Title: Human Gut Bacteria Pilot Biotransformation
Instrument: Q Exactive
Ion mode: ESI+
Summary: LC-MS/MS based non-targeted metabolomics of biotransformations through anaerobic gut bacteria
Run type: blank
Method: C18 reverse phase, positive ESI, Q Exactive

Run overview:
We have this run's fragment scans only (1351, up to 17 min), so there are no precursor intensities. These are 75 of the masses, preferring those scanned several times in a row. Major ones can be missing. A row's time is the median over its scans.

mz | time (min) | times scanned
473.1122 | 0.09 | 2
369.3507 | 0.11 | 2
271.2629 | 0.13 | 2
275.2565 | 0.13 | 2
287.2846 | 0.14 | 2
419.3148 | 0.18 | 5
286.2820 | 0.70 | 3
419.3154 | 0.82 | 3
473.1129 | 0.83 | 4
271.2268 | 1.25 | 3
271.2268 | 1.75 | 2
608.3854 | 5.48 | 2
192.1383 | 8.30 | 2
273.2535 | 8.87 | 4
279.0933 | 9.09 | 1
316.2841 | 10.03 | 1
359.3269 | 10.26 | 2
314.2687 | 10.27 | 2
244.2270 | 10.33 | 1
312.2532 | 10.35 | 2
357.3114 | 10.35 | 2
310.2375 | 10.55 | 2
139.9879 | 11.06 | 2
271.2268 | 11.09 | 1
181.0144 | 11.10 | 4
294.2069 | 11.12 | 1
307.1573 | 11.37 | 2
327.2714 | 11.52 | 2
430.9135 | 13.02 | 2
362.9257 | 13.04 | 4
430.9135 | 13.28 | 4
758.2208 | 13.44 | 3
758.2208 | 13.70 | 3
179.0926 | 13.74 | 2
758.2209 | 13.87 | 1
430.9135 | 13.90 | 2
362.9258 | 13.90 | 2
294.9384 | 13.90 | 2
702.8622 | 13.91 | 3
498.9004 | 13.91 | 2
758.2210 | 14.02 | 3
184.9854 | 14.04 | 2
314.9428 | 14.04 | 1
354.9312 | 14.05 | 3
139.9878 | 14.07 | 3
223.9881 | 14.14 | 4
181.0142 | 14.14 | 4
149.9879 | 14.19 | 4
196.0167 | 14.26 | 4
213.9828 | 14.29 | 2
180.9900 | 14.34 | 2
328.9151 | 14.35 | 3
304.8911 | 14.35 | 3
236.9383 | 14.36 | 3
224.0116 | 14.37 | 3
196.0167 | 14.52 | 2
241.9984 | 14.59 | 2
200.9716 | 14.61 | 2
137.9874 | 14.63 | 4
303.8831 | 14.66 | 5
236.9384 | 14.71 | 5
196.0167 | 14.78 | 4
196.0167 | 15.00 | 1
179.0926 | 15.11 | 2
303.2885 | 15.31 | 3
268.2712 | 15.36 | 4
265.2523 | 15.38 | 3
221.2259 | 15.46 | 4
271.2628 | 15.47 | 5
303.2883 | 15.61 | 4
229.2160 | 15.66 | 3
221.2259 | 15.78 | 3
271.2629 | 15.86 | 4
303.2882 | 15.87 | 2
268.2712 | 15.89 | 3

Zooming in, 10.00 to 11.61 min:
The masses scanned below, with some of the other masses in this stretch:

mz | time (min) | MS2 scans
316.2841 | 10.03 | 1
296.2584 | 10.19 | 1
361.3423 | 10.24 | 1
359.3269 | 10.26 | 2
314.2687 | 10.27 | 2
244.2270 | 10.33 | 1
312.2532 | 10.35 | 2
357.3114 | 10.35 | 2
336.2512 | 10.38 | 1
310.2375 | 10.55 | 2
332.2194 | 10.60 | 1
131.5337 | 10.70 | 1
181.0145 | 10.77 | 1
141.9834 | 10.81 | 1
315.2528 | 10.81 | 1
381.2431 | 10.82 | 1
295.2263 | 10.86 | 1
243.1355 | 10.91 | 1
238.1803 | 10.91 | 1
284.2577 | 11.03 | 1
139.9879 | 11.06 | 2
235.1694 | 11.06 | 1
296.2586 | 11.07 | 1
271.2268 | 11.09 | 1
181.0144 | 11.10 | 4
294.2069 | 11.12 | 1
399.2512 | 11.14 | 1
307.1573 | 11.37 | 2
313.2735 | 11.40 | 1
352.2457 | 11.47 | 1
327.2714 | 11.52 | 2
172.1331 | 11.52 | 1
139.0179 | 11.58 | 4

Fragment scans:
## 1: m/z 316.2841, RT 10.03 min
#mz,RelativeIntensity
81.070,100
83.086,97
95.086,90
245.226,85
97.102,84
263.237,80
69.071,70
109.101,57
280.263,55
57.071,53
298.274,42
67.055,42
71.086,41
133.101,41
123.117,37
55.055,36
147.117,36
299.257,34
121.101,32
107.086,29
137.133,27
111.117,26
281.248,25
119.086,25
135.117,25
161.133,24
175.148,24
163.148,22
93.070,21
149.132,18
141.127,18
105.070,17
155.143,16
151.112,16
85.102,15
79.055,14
Ion formula C18H38NO3+; adduct and structure open.
Peak assignments: 55.055 = C4H7+ | 57.071 = C4H9+ | 67.055 = C5H7+ | 69.071 = C5H9+ | 71.086 = C5H11+ | 79.055 = C6H7+ | 81.070 = C6H9+ | 83.086 = C6H11+ | 85.102 = C6H13+ | 93.070 = C7H9+ | 95.086 = C7H11+ | 97.102 = C7H13+ | 105.070 = C8H9+ | 107.086 = C8H11+ | 109.101 = C8H13+ | 111.117 = C8H15+ | 119.086 = C9H11+ | 121.101 = C9H13+ | 123.117 = C9H15+ | 133.101 = C10H13+ | 135.117 = C10H15+ | 137.133 = C10H17+ | 141.127 = C9H17O+ | 147.117 = C11H15+ | 149.132 = C11H17+ | 151.112 = C10H15O+ | 155.143 = C10H19O+ | 161.133 = C12H17+ | 245.226 = C18H29+ | 263.237 = C18H31O+ (loss of 2 H2O + NH3) | 280.263 = C18H34NO+ (loss of 2 H2O) | 281.248 = C18H33O2+ (loss of H2O + NH3) | 298.274 = C18H36NO2+ (loss of H2O) | 299.257 = C18H35O3+ (loss of NH3)

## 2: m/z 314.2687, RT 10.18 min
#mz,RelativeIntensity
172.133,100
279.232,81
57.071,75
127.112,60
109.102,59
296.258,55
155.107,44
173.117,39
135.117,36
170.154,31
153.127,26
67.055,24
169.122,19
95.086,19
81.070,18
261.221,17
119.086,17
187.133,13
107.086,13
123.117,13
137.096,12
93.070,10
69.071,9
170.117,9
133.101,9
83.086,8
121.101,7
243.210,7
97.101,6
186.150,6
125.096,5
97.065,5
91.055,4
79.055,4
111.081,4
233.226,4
Ion formula C18H36NO3+; adduct and structure open. Likely class: Fatty Acyls.
Peak assignments: 57.071 = C4H9+ | 67.055 = C5H7+ | 69.071 = C5H9+ | 79.055 = C6H7+ | 81.070 = C6H9+ | 83.086 = C6H11+ | 91.055 = C7H7+ | 93.070 = C7H9+ | 95.086 = C7H11+ | 97.065 = C6H9O+ | 97.101 = C7H13+ | 107.086 = C8H11+ | 109.102 = C8H13+ | 111.081 = C7H11O+ | 119.086 = C9H11+ | 121.101 = C9H13+ | 123.117 = C9H15+ | 125.096 = C8H13O+ | 127.112 = C8H15O+ | 133.101 = C10H13+ | 135.117 = C10H15+ | 137.096 = C9H13O+ | 153.127 = C10H17O+ | 155.107 = C9H15O2+ | 169.122 = C10H17O2+ | 170.117 = C9H16NO2+ | 170.154 = C10H20NO+ | 172.133 = C9H18NO2+ | 173.117 = C9H17O3+ | 186.150 = C10H20NO2+ | 187.133 = C10H19O3+ | 233.226 = C17H29+ | 243.210 = C18H27+ | 261.221 = C18H29O+ (loss of 2 H2O + NH3) | 279.232 = C18H31O2+ (loss of H2O + NH3) | 296.258 = C18H34NO2+ (loss of H2O)

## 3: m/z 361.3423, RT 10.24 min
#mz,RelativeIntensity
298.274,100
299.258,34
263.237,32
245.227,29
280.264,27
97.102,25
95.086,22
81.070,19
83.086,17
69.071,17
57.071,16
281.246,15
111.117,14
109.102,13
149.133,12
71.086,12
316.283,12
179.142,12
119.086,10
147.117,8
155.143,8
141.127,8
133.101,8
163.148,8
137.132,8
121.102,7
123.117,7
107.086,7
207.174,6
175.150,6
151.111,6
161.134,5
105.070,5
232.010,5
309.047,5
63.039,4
Fragments with one fitting formula: 161.134 C12H17+, 149.133 C11H17+, 147.117 C11H15+, 137.132 C10H17+, 133.101 C10H13+, 123.117 C9H15+, 121.102 C9H13+, 119.086 C9H11+, 111.117 C8H15+, 109.102 C8H13+, 107.086 C8H11+, 105.070 C8H9+, 97.102 C7H13+, 95.086 C7H11+, 83.086 C6H11+, 81.070 C6H9+, 71.086 C5H11+, 69.071 C5H9+, 57.071 C4H9+. Tentative formulas, best first: C20H45N2O3+, score 0.23. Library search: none.

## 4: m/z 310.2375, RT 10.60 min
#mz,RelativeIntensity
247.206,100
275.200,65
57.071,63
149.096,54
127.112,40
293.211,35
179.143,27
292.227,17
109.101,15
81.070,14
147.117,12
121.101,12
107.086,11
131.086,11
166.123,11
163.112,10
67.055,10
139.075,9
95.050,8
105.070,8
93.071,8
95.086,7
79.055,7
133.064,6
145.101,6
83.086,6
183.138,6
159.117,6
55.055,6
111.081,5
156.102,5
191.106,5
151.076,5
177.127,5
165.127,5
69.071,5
Ion formula C18H32NO3+; adduct and structure open.
Peak assignments: 55.055 = C4H7+ | 57.071 = C4H9+ | 67.055 = C5H7+ | 69.071 = C5H9+ | 79.055 = C6H7+ | 81.070 = C6H9+ | 83.086 = C6H11+ | 93.071 = C7H9+ | 95.050 = C6H7O+ | 95.086 = C7H11+ | 105.070 = C8H9+ | 107.086 = C8H11+ | 109.101 = C8H13+ | 111.081 = C7H11O+ | 121.101 = C9H13+ | 127.112 = C8H15O+ | 131.086 = C10H11+ | 133.064 = C9H9O+ | 139.075 = C8H11O2+ | 145.101 = C11H13+ | 147.117 = C11H15+ | 149.096 = C10H13O+ | 151.076 = C9H11O2+ | 156.102 = C8H14NO2+ | 159.117 = C12H15+ | 163.112 = C11H15O+ | 166.123 = C10H16NO+ | 177.127 = C12H17O+ | 179.143 = C12H19O+ | 183.138 = C11H19O2+ | 247.206 = C17H27O+ (loss of CH5NO2) | 275.200 = C18H27O2+ (loss of H2O + NH3) | 292.227 = C18H30NO2+ (loss of H2O) | 293.211 = C18H29O3+ (loss of NH3)

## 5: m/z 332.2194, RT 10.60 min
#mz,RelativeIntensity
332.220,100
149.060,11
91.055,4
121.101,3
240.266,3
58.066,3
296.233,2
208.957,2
Ion formula C18H31NNaO3+; adduct and structure open. Another ion of the same compound would help confirm this.
Peak assignments: 58.066 = C3H8N+ | 91.055 = C7H7+ | 121.101 = C9H13+ | 149.060 = C9H9O2+ | 332.220 = C18H31NNaO3+ (precursor)

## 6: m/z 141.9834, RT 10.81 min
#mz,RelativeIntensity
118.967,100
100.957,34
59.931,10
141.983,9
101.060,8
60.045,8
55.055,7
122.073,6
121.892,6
No confident formula. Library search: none.

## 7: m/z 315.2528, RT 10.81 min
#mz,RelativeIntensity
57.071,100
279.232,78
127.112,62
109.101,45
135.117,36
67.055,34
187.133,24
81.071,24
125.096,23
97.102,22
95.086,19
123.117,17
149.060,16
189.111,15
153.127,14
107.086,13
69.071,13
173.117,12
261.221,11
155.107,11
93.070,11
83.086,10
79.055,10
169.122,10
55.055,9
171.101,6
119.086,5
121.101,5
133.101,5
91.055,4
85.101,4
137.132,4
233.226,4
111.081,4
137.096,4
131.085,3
Ion formula C18H35O4+; adduct and structure open.
Peak assignments: 55.055 = C4H7+ | 57.071 = C4H9+ | 67.055 = C5H7+ | 69.071 = C5H9+ | 79.055 = C6H7+ | 81.071 = C6H9+ | 83.086 = C6H11+ | 85.101 = C6H13+ | 91.055 = C7H7+ | 93.070 = C7H9+ | 95.086 = C7H11+ | 97.102 = C7H13+ | 107.086 = C8H11+ | 109.101 = C8H13+ | 119.086 = C9H11+ | 121.101 = C9H13+ | 123.117 = C9H15+ | 125.096 = C8H13O+ | 127.112 = C8H15O+ | 133.101 = C10H13+ | 135.117 = C10H15+ | 137.132 = C10H17+ | 153.127 = C10H17O+ | 155.107 = C9H15O2+ | 169.122 = C10H17O2+ | 173.117 = C9H17O3+ | 187.133 = C10H19O3+ | 261.221 = C18H29O+ (loss of 3 H2O) | 279.232 = C18H31O2+ (loss of 2 H2O)

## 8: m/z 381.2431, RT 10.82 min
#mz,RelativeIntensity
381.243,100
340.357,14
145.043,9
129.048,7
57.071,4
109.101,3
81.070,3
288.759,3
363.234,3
Mass differences fit H2O to 363.234. Fragments with one fitting formula: 109.101 C8H13+, 81.070 C6H9+, 57.071 C4H9+. No confident formula. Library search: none.

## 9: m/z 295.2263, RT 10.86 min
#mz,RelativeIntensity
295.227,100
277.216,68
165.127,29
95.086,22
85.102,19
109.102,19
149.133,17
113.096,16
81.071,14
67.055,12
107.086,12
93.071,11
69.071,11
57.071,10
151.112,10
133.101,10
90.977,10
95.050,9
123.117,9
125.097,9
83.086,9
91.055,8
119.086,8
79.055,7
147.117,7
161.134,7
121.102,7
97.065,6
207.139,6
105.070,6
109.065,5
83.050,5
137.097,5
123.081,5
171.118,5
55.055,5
Ion formula C18H31O3+; adduct and structure open.
Peak assignments: 55.055 = C4H7+ | 57.071 = C4H9+ | 67.055 = C5H7+ | 69.071 = C5H9+ | 79.055 = C6H7+ | 81.071 = C6H9+ | 83.050 = C5H7O+ | 83.086 = C6H11+ | 85.102 = C6H13+ | 91.055 = C7H7+ | 93.071 = C7H9+ | 95.050 = C6H7O+ | 95.086 = C7H11+ | 97.065 = C6H9O+ | 105.070 = C8H9+ | 107.086 = C8H11+ | 109.065 = C7H9O+ | 109.102 = C8H13+ | 113.096 = C7H13O+ | 119.086 = C9H11+ | 121.102 = C9H13+ | 123.081 = C8H11O+ | 123.117 = C9H15+ | 125.097 = C8H13O+ | 133.101 = C10H13+ | 137.097 = C9H13O+ | 147.117 = C11H15+ | 149.133 = C11H17+ | 151.112 = C10H15O+ | 161.134 = C12H17+ | 165.127 = C11H17O+ | 207.139 = C13H19O2+ (loss of C5H12O) | 277.216 = C18H29O2+ (loss of H2O) | 295.227 = C18H31O3+ (precursor)
Ranked candidates for C18H30O3 [M+H]+: 8-(5-hexylfuran-2-yl)octanoic acid, CCCCCCc1ccc(CCCCCCCC(=O)O)o1 (23%) | other (77%)

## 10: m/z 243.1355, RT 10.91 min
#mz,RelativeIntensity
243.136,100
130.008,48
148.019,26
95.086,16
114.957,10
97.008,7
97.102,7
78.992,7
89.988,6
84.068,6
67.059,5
Ion formula C14H20NaO2+; adduct and structure open. Another ion of the same compound would help confirm this.

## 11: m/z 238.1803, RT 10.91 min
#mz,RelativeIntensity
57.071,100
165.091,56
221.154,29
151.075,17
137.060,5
Tentatively 2,6-Di-tert-butyl-1,4-benzoquinone, CC(C)(C)C1=CC(=O)C=C(C(C)(C)C)C1=O (C14H20O2, [M+NH4]+).
Peak assignments: 57.071 = C4H9+ | 137.060 = C8H9O2+ | 151.075 = C9H11O2+ (loss of C5H13N) | 165.091 = C10H13O2+ (loss of C4H11N) | 221.154 = C14H21O2+ (loss of NH3)
Ranked candidates for C14H20O2 [M+NH4]+: 2,6-Di-tert-butyl-1,4-benzoquinone, CC(C)(C)C1=CC(=O)C=C(C(C)(C)C)C1=O (62%) | CC(C)(C)C1=CC(=O)C(C(C)(C)C)=CC1=O (12%) | other (26%)

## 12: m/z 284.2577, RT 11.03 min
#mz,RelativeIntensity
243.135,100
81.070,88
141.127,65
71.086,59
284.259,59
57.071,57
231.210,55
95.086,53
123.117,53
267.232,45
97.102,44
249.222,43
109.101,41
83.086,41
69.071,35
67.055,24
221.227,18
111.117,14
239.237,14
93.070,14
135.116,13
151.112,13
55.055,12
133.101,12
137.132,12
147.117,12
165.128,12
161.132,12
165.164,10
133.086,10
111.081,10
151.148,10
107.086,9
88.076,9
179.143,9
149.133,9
Ion formula C17H34NO2+; adduct and structure open.
Peak assignments: 55.055 = C4H7+ | 57.071 = C4H9+ | 67.055 = C5H7+ | 69.071 = C5H9+ | 71.086 = C5H11+ | 81.070 = C6H9+ | 83.086 = C6H11+ | 88.076 = C4H10NO+ | 93.070 = C7H9+ | 95.086 = C7H11+ | 97.102 = C7H13+ | 107.086 = C8H11+ | 109.101 = C8H13+ | 111.081 = C7H11O+ | 111.117 = C8H15+ | 123.117 = C9H15+ | 133.101 = C10H13+ | 135.116 = C10H15+ | 137.132 = C10H17+ | 141.127 = C9H17O+ | 147.117 = C11H15+ | 149.133 = C11H17+ | 151.112 = C10H15O+ | 151.148 = C11H19+ | 165.164 = C12H21+ | 221.227 = C16H29+ (loss of CH5NO2) | 231.210 = C17H27+ (loss of 2 H2O + NH3) | 239.237 = C16H31O+ (loss of CH3NO) | 249.222 = C17H29O+ (loss of H2O + NH3) | 267.232 = C17H31O2+ (loss of NH3) | 284.259 = C17H34NO2+ (precursor)

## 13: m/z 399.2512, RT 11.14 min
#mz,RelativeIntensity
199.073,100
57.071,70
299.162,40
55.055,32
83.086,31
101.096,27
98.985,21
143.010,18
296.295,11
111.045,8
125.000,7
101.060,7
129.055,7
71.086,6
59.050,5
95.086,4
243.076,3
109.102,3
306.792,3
C18H39O7P, seen as [M+H]+; assigned to Tri(butoxyethyl)phosphate, CCCCOCCOP(=O)(OCCOCCCC)OCCOCCCC. Likely class: Organic phosphoric acids and derivatives.
Peak assignments: 55.055 = C4H7+ | 57.071 = C4H9+ | 59.050 = C3H7O+ | 71.086 = C5H11+ | 83.086 = C6H11+ | 98.985 = H4O4P+ | 101.060 = C5H9O2+ | 101.096 = C6H13O+ | 111.045 = C6H7O2+ | 125.000 = C2H6O4P+ | 129.055 = C6H9O3+ | 143.010 = C2H8O5P+ | 199.073 = C6H16O5P+ | 299.162 = C12H28O6P+
Ranked candidates for C18H39O7P [M+H]+: Tri(butoxyethyl)phosphate, CCCCOCCOP(=O)(OCCOCCCC)OCCOCCCC (96%) | other (4%)

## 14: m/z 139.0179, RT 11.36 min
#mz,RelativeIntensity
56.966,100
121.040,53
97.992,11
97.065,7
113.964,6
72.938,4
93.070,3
Likely calcium adduct ion: CaC4H7N2O+.

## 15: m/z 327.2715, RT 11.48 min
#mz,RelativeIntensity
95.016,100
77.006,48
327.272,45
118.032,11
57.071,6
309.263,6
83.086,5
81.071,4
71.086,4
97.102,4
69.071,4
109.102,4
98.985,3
Fragments with one fitting formula: 83.086 C6H11+, 57.071 C4H9+. No confident formula. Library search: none.

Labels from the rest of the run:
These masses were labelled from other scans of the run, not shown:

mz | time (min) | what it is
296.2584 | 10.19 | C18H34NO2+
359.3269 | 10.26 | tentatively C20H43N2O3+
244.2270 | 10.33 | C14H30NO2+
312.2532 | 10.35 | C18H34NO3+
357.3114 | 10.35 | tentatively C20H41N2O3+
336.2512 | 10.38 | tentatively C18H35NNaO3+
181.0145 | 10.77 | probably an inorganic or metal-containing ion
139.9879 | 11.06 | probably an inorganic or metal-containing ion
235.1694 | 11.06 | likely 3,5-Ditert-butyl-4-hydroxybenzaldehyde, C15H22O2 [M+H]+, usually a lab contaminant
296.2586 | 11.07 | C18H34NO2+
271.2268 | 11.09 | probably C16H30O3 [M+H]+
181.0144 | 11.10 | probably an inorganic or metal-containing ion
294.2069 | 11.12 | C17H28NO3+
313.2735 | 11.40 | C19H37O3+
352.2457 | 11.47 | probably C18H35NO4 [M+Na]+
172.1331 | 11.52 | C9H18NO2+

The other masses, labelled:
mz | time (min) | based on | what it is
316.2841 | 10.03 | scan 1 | C18H38NO3+
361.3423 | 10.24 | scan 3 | no label
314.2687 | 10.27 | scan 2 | C18H36NO3+
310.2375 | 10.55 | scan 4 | C18H32NO3+
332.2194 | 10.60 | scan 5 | probably C18H31NNaO3+
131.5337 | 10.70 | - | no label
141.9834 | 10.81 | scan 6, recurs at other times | no label (perhaps background, or a peak's tail)
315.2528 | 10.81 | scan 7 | C18H35O4+
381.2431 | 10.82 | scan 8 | no label
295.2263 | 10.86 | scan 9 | C18H31O3+
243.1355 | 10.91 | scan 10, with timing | probably [M+Na]+ of the molecule that gives 238.1803 (tentatively 2,6-Di-tert-butyl-1,4-benzoquinone), usually a lab contaminant
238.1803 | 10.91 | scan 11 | tentatively 2,6-Di-tert-butyl-1,4-benzoquinone, C14H20O2 [M+NH4]+, usually a lab contaminant
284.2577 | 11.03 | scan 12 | C17H34NO2+
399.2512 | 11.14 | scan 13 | Tri(butoxyethyl)phosphate, C18H39O7P [M+H]+, usually a lab contaminant
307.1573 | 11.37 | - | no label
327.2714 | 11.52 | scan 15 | no label
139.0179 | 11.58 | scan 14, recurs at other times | probably a calcium adduct ion (perhaps background, or a peak's tail)

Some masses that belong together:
- At 10.91 min, 2 masses probably come from one molecule, tentatively 2,6-Di-tert-butyl-1,4-benzoquinone (C14H20O2), usually a lab contaminant: 238.1803 [M+NH4]+ and 243.1355 [M+Na]+.